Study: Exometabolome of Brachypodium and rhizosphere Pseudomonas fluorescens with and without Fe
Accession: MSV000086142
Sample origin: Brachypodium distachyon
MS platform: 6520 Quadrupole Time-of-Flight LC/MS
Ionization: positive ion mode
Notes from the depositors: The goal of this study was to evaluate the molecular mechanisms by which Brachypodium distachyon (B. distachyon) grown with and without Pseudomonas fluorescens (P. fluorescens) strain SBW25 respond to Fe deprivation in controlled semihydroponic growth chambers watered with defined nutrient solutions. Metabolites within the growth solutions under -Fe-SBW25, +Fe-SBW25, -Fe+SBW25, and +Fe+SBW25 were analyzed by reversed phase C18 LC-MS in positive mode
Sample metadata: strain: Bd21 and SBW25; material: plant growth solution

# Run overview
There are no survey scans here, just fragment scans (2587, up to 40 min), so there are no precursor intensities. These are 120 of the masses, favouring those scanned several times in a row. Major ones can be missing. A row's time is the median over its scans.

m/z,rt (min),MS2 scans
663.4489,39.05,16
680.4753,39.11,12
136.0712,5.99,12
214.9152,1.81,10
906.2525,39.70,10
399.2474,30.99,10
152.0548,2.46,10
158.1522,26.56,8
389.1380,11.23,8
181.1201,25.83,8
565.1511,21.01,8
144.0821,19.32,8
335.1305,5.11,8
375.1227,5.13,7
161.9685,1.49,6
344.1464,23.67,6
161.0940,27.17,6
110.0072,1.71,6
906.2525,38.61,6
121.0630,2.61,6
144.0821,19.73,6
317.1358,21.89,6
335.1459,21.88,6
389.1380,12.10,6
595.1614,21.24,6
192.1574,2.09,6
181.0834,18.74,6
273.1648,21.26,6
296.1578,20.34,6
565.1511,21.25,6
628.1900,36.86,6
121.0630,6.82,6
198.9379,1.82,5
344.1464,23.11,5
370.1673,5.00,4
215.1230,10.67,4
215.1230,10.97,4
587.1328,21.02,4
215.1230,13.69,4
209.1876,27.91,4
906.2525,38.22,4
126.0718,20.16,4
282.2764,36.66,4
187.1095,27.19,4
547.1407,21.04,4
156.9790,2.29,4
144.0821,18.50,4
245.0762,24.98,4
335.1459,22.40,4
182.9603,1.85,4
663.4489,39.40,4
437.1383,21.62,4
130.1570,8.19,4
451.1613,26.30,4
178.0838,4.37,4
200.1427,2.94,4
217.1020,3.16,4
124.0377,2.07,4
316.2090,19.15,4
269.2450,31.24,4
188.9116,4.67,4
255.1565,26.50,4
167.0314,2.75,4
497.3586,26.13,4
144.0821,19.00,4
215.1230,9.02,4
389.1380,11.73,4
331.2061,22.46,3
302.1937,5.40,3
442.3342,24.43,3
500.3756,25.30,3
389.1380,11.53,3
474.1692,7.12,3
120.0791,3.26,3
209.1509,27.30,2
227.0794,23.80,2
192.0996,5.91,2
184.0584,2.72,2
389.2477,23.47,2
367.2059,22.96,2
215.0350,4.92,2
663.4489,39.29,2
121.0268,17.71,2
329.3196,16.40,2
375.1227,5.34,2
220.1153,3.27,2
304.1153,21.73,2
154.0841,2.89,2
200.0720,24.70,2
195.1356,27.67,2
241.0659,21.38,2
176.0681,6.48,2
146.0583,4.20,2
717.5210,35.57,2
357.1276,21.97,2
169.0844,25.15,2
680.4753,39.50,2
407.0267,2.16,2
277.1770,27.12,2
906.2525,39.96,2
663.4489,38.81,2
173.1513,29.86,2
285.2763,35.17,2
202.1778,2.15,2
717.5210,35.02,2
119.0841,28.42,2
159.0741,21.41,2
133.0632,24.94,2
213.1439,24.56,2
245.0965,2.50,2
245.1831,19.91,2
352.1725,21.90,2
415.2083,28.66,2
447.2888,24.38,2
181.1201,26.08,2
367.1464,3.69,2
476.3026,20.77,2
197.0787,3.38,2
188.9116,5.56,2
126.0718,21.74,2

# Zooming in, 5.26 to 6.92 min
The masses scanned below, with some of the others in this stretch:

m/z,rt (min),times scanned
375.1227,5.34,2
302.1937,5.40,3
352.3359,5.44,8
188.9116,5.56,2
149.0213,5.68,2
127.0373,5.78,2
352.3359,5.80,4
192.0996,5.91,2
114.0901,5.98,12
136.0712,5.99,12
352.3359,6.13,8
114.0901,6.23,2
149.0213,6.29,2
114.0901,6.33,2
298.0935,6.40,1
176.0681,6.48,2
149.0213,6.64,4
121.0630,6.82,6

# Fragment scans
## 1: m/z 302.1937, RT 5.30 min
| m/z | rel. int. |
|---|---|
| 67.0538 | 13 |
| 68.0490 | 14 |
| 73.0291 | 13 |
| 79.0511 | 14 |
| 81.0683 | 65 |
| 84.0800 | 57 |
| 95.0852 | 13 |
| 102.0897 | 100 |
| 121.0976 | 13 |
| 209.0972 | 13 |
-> Likely formula C15H27NO5 ([M+H]+, ion C15H28NO5+). Estimated probability 0.80.
Peak assignments:
- 67.0538 C5H7+
- 68.0490 C4H6N+
- 81.0683 C6H9+
- 84.0800 C5H10N+
- 95.0852 C7H11+
- 102.0897 C5H12NO+

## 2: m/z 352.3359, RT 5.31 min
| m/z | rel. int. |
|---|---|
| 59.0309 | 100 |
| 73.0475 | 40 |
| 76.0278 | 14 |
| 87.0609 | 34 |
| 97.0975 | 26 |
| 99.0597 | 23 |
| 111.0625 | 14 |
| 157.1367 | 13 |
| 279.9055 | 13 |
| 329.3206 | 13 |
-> No confident formula. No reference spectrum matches.

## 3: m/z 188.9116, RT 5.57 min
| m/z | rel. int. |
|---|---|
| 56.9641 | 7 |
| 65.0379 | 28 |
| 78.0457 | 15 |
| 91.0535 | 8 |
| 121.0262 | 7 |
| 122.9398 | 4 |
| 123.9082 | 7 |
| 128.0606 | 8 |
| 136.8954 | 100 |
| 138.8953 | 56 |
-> Likely inorganic or metal-containing ion. Estimated probability 0.80.

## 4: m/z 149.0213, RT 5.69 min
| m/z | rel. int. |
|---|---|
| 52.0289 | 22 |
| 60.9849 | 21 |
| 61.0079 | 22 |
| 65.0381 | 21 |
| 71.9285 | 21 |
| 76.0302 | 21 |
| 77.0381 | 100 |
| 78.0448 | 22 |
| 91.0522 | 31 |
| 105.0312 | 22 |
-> Ion formula C8H5O3+; adduct and structure open. This scan alone may not settle the call. Some main peaks are unassigned, so the spectrum may be mixed.

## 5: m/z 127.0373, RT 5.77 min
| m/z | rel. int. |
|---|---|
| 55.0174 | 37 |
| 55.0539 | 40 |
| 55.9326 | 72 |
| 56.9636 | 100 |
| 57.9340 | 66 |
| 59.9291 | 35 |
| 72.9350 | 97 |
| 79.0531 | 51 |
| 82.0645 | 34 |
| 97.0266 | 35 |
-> Ion formula probably C6H7O3+. May be an in-source fragment. Some main peaks are unassigned, so the spectrum may be mixed.

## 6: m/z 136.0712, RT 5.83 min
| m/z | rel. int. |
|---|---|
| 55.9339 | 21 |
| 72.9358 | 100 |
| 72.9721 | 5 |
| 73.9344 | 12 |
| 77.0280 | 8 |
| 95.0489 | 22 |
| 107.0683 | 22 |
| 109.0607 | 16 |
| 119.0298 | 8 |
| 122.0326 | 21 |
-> Ion formula probably C6H11NNaO+. Another ion of the same compound would help confirm this. Some main peaks are unassigned, so the spectrum may be mixed.

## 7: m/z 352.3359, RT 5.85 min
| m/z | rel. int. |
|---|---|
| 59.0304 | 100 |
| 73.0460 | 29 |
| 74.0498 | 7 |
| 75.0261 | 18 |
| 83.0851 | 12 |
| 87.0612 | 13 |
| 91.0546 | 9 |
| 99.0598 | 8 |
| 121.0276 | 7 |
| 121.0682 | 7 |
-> Small ions: 83.0851 C6H11+. No confident formula. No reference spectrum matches.

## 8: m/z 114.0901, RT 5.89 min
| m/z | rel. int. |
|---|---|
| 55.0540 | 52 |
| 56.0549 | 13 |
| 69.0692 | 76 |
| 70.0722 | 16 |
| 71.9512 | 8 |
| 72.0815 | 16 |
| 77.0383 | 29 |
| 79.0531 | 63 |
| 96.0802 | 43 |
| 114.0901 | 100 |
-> [M+H]+ of C6H11NO; best candidate, uncertain: Caprolactam, OC1=NCCCCC1. Estimated probability 0.69.
Chance of each structure for C6H11NO [M+H]+:
- Caprolactam, OC1=NCCCCC1: 0.69
- Cyclohexanone oxime, ON=C1CCCCC1: 0.07
- other: 0.24
Peak assignments:
- 55.0540 C4H7+
- 69.0692 C5H9+
- 79.0531 C6H7+
- 96.0802 C6H10N+
- 114.0901 precursor

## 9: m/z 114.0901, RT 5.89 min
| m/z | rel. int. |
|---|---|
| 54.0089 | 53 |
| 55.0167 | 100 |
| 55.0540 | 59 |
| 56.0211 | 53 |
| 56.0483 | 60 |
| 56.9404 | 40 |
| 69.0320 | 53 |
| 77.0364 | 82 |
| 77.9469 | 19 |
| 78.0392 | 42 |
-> Likely formula C6H11NO ([M+H]+, ion C6H12NO+). Estimated probability 0.88.
Peak assignments:
- 55.0167 C3H3O+
- 55.0540 C4H7+
- 56.0483 C3H6N+
- 69.0320 C4H5O+

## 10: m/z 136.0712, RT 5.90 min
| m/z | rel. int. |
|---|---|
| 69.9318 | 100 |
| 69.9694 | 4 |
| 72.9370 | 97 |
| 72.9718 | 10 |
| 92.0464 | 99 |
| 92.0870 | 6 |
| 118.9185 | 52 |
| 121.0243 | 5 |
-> Ion formula probably C6H11NNaO+. Another ion of the same compound would help confirm this. Some main peaks are unassigned, so the spectrum may be mixed.

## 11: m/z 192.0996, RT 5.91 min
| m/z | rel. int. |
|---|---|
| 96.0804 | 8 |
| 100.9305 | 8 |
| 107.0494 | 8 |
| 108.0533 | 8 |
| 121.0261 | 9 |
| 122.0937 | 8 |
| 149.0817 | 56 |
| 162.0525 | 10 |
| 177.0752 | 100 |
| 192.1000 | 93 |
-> Ion formula C11H14NO2+; adduct and structure open. This scan alone may not settle the call.

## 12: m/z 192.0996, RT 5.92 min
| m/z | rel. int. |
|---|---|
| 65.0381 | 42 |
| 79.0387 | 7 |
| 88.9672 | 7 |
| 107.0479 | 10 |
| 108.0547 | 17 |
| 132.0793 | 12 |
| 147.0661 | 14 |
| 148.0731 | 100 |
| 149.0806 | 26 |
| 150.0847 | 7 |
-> Ion formula C11H14NO2+; adduct and structure open. This scan alone may not settle the call. Some main peaks are unassigned, so the spectrum may be mixed.

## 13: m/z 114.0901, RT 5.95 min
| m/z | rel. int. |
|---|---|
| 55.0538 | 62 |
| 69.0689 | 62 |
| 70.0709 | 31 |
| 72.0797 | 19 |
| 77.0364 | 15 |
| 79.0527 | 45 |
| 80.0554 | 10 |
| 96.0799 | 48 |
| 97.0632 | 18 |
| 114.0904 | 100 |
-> Ion formula C6H12NO+; adduct and structure open. Estimated probability 1.00.
Peak assignments:
- 55.0538 C4H7+
- 69.0689 C5H9+
- 72.0797 C4H10N+
- 79.0527 C6H7+
- 96.0799 C6H10N+
- 97.0632 C6H9O+
- 114.0904 precursor

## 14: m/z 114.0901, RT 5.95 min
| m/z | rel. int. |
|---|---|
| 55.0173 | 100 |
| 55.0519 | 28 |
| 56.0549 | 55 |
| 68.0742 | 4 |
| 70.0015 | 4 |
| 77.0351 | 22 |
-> Ion formula C6H12NO+; adduct and structure open. Some main peaks are unassigned, so the spectrum may be mixed.

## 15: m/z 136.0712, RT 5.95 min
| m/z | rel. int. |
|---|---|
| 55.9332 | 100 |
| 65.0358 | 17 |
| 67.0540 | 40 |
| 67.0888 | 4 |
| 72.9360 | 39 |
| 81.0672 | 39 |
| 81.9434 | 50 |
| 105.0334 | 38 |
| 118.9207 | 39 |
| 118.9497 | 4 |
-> Ion formula probably C6H11NNaO+. Another ion of the same compound would help confirm this. Some main peaks are unassigned, so the spectrum may be mixed.

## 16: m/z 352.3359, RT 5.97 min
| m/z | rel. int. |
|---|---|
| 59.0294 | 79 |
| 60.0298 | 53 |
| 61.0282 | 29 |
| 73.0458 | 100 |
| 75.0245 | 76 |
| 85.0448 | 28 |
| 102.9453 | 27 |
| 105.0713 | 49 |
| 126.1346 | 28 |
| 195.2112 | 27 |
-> Small ions: 61.0282 C2H5O2+. No confident formula. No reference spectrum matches.

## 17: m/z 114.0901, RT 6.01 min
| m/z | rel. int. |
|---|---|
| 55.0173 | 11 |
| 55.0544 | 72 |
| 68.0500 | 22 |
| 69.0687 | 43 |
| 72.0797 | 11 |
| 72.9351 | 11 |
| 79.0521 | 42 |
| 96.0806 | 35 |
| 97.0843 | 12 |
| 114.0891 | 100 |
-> Likely formula C6H11NO ([M+H]+, ion C6H12NO+). This scan alone may not settle the call. Estimated probability 0.77.
Chance of each structure for C6H11NO [M+H]+:
- Caprolactam, OC1=NCCCCC1: 0.15
- Cyclohexanone oxime, ON=C1CCCCC1: 0.04
- other: 0.81
Peak assignments:
- 55.0173 C3H3O+
- 55.0544 C4H7+
- 69.0687 C5H9+
- 72.0797 C4H10N+
- 96.0806 C6H10N+
- 114.0891 precursor

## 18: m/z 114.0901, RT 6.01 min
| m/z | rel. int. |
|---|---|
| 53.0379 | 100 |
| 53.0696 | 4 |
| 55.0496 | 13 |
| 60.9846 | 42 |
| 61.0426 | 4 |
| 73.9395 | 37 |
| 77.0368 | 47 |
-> Ion formula probably C6H12NO+. Some main peaks are unassigned, so the spectrum may be mixed.

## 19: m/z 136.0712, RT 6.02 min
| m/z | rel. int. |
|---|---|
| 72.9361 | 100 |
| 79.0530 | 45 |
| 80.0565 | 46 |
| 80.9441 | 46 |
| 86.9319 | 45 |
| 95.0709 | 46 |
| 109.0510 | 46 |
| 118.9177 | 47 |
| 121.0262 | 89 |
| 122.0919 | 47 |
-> Ion formula probably C6H11NNaO+. Another ion of the same compound would help confirm this. Some main peaks are unassigned, so the spectrum may be mixed.

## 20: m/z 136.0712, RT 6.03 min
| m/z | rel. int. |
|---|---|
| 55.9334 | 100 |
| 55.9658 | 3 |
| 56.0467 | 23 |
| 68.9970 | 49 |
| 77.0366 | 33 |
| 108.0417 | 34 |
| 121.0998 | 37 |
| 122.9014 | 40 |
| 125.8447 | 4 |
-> Ion formula probably C6H11NNaO+. Another ion of the same compound would help confirm this. Some main peaks are unassigned, so the spectrum may be mixed.

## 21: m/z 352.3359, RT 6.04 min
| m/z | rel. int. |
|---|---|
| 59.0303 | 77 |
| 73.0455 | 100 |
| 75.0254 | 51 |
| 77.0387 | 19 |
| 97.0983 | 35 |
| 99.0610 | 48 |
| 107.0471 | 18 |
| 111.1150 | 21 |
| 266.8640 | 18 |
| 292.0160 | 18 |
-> Small ions: 111.1150 C8H15+, 77.0387 C6H5+. No confident formula. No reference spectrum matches.

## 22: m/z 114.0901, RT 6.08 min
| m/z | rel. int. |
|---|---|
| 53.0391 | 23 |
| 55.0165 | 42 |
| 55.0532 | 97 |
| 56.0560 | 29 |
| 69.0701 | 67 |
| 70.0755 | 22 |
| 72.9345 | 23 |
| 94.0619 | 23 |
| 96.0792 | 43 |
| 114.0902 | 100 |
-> Likely formula C6H11NO ([M+H]+, ion C6H12NO+). Estimated probability 0.82.
Chance of each structure for C6H11NO [M+H]+:
- Caprolactam, OC1=NCCCCC1: 0.17
- 7-methylideneoxazepane, C=C1CCCCNO1: 0.05
- Cyclohexanone oxime, ON=C1CCCCC1: 0.04
- other: 0.74
Peak assignments:
- 53.0391 C4H5+
- 55.0165 C3H3O+
- 55.0532 C4H7+
- 69.0701 C5H9+
- 96.0792 C6H10N+
- 114.0902 precursor

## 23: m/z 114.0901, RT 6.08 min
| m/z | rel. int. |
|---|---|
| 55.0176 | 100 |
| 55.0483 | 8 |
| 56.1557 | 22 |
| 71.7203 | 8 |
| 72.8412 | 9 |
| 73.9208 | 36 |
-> Ion formula C6H12NO+; adduct and structure open. Estimated probability 0.96.
Peak assignments:
- 55.0176 C3H3O+

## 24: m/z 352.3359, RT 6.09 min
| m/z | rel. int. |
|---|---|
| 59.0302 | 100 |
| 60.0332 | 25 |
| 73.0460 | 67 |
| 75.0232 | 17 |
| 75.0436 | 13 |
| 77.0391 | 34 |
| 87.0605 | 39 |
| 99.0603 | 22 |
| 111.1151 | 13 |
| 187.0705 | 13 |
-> Small ions: 111.1151 C8H15+, 75.0436 C3H7O2+. No confident formula. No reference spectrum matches.

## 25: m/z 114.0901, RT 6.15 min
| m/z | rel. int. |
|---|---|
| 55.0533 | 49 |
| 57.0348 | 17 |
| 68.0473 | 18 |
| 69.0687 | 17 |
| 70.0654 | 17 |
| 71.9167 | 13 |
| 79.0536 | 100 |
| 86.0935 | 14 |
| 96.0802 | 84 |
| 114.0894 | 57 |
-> Ion formula C6H12NO+; adduct and structure open. Estimated probability 1.00.
Peak assignments:
- 55.0533 C4H7+
- 69.0687 C5H9+
- 70.0654 C4H8N+
- 79.0536 C6H7+
- 96.0802 C6H10N+
- 114.0894 precursor

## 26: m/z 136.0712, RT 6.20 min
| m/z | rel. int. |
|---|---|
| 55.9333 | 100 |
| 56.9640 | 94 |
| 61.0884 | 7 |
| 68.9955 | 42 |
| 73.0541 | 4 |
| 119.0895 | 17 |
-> Ion formula probably C6H11NNaO+. Another ion of the same compound would help confirm this. Some main peaks are unassigned, so the spectrum may be mixed.

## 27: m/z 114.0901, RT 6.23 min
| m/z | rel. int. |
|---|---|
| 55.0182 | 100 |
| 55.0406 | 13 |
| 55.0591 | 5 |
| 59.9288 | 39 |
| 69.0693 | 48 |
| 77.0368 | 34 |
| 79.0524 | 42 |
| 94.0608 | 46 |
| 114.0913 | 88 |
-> Likely formula C6H11NO ([M+H]+, ion C6H12NO+). Estimated probability 0.96.
Chance of each structure for C6H11NO [M+H]+:
- Caprolactam, OC1=NCCCCC1: 0.27
- 3-propan-2-ylazetidin-2-one, CC(C)C1CNC1=O: 0.03
- other: 0.70
Peak assignments:
- 55.0182 C3H3O+
- 69.0693 C5H9+
- 114.0913 precursor

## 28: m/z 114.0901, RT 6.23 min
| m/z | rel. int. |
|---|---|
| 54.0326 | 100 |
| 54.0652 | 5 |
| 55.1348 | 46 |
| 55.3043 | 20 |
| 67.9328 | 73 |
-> Likely formula C6H11NO ([M+H]+, ion C6H12NO+). Some main peaks are unassigned, so the spectrum may be mixed.

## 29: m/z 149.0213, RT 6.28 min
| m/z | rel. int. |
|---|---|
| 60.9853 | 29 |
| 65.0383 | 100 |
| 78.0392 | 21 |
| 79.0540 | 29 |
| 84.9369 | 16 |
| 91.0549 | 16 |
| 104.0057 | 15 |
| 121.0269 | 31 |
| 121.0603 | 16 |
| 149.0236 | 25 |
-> Ion formula probably C8H5O3+. Some main peaks are unassigned, so the spectrum may be mixed.

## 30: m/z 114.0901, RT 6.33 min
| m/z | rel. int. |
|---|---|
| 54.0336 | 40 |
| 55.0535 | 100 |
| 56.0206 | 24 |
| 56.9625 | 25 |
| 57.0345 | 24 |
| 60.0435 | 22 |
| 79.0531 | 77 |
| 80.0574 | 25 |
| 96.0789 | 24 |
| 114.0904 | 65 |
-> Likely formula C6H11NO ([M+H]+, ion C6H12NO+). This scan alone may not settle the call. Estimated probability 0.82.
Chance of each structure for C6H11NO [M+H]+:
- Caprolactam, OC1=NCCCCC1: 0.15
- other: 0.85
Peak assignments:
- 54.0336 C3H4N+
- 55.0535 C4H7+
- 60.0435 C2H6NO+
- 79.0531 C6H7+
- 114.0904 precursor

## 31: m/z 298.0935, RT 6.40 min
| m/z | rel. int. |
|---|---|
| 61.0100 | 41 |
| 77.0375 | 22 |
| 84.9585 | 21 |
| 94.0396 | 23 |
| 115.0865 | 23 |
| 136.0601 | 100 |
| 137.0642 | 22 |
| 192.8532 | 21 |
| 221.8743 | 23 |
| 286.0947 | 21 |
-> [M+H]+ of C11H15N5O3S; best candidate, uncertain: 5'-methylthioadenosine, CSCC1OC(n2cnc3c(N)ncnc32)C(O)C1O. Estimated probability 0.56. Class: 5'-deoxyribonucleosides.
Chance of each structure for C11H15N5O3S [M+H]+:
- 5'-methylthioadenosine, CSCC1OC(n2cnc3c(N)ncnc32)C(O)C1O: 0.56
- CSC1C(O)C(CO)OC1n1cnc2c(N)ncnc21: 0.04
- other: 0.40
Peak assignments:
- 61.0100 C2H5S+
- 77.0375 C6H5+
- 94.0396 C4H4N3+
- 115.0865 C5H11N2O+
- 136.0601 C5H6N5+

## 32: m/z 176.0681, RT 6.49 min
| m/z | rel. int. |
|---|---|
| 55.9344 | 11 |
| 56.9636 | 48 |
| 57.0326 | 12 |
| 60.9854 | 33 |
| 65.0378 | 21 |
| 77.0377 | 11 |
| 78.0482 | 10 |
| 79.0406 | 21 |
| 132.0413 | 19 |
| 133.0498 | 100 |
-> Ion formula probably C10H10NO2+. This scan alone may not settle the call. Some main peaks are unassigned, so the spectrum may be mixed.

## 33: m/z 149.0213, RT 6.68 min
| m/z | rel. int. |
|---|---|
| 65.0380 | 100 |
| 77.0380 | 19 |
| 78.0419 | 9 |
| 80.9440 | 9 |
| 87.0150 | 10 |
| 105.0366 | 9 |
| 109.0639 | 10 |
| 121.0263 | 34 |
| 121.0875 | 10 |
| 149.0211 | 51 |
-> Ion formula probably C8H5O3+. Estimated probability 0.66.
Peak assignments:
- 65.0380 C5H5+
- 77.0380 C6H5+
- 149.0211 precursor

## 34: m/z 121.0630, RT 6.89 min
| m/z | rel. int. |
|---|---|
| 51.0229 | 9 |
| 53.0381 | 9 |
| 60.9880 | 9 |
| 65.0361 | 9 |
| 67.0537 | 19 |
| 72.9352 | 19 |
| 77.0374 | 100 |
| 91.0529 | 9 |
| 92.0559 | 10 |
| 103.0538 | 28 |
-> Ion formula probably C8H9O+. This scan alone may not settle the call. Estimated probability 0.78.
Peak assignments:
- 51.0229 C4H3+
- 53.0381 C4H5+
- 67.0537 C5H7+
- 77.0374 C6H5+
- 91.0529 C7H7+
- 103.0538 C8H7+

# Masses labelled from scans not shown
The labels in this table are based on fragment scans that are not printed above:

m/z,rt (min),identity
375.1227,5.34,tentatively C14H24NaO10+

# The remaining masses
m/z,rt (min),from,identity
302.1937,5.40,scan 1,probably C15H27NO5 [M+H]+
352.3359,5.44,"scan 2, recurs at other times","no label (perhaps background, or a peak's tail)"
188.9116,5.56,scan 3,probably an inorganic or metal-containing ion
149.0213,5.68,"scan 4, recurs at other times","probably C8H5O3+ (the spectrum may be mixed) (perhaps background, or a peak's tail)"
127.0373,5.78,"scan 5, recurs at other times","tentatively C6H7O3+ (the spectrum may be mixed) (perhaps background, or a peak's tail)"
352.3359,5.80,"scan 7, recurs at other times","no label (perhaps background, or a peak's tail)"
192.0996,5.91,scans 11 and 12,probably C11H14NO2+
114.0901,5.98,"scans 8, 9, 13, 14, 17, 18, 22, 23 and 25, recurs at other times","tentatively Caprolactam, C6H11NO [M+H]+, usually a lab contaminant (perhaps background, or a peak's tail)"
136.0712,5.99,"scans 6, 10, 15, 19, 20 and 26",tentatively C6H11NNaO+ (the spectrum may be mixed)
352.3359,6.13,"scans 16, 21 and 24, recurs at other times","no label (perhaps background, or a peak's tail)"
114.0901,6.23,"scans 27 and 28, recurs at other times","probably C6H11NO [M+H]+ (perhaps background, or a peak's tail)"
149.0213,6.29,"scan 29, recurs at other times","tentatively C8H5O3+ (the spectrum may be mixed) (perhaps background, or a peak's tail)"
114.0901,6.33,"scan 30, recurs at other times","probably C6H11NO [M+H]+ (perhaps background, or a peak's tail)"
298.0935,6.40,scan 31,"tentatively 5'-methylthioadenosine, C11H15N5O3S [M+H]+"
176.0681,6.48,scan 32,tentatively C10H10NO2+ (the spectrum may be mixed)
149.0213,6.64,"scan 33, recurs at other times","tentatively C8H5O3+ (perhaps background, or a peak's tail)"
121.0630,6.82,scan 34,tentatively C8H9O+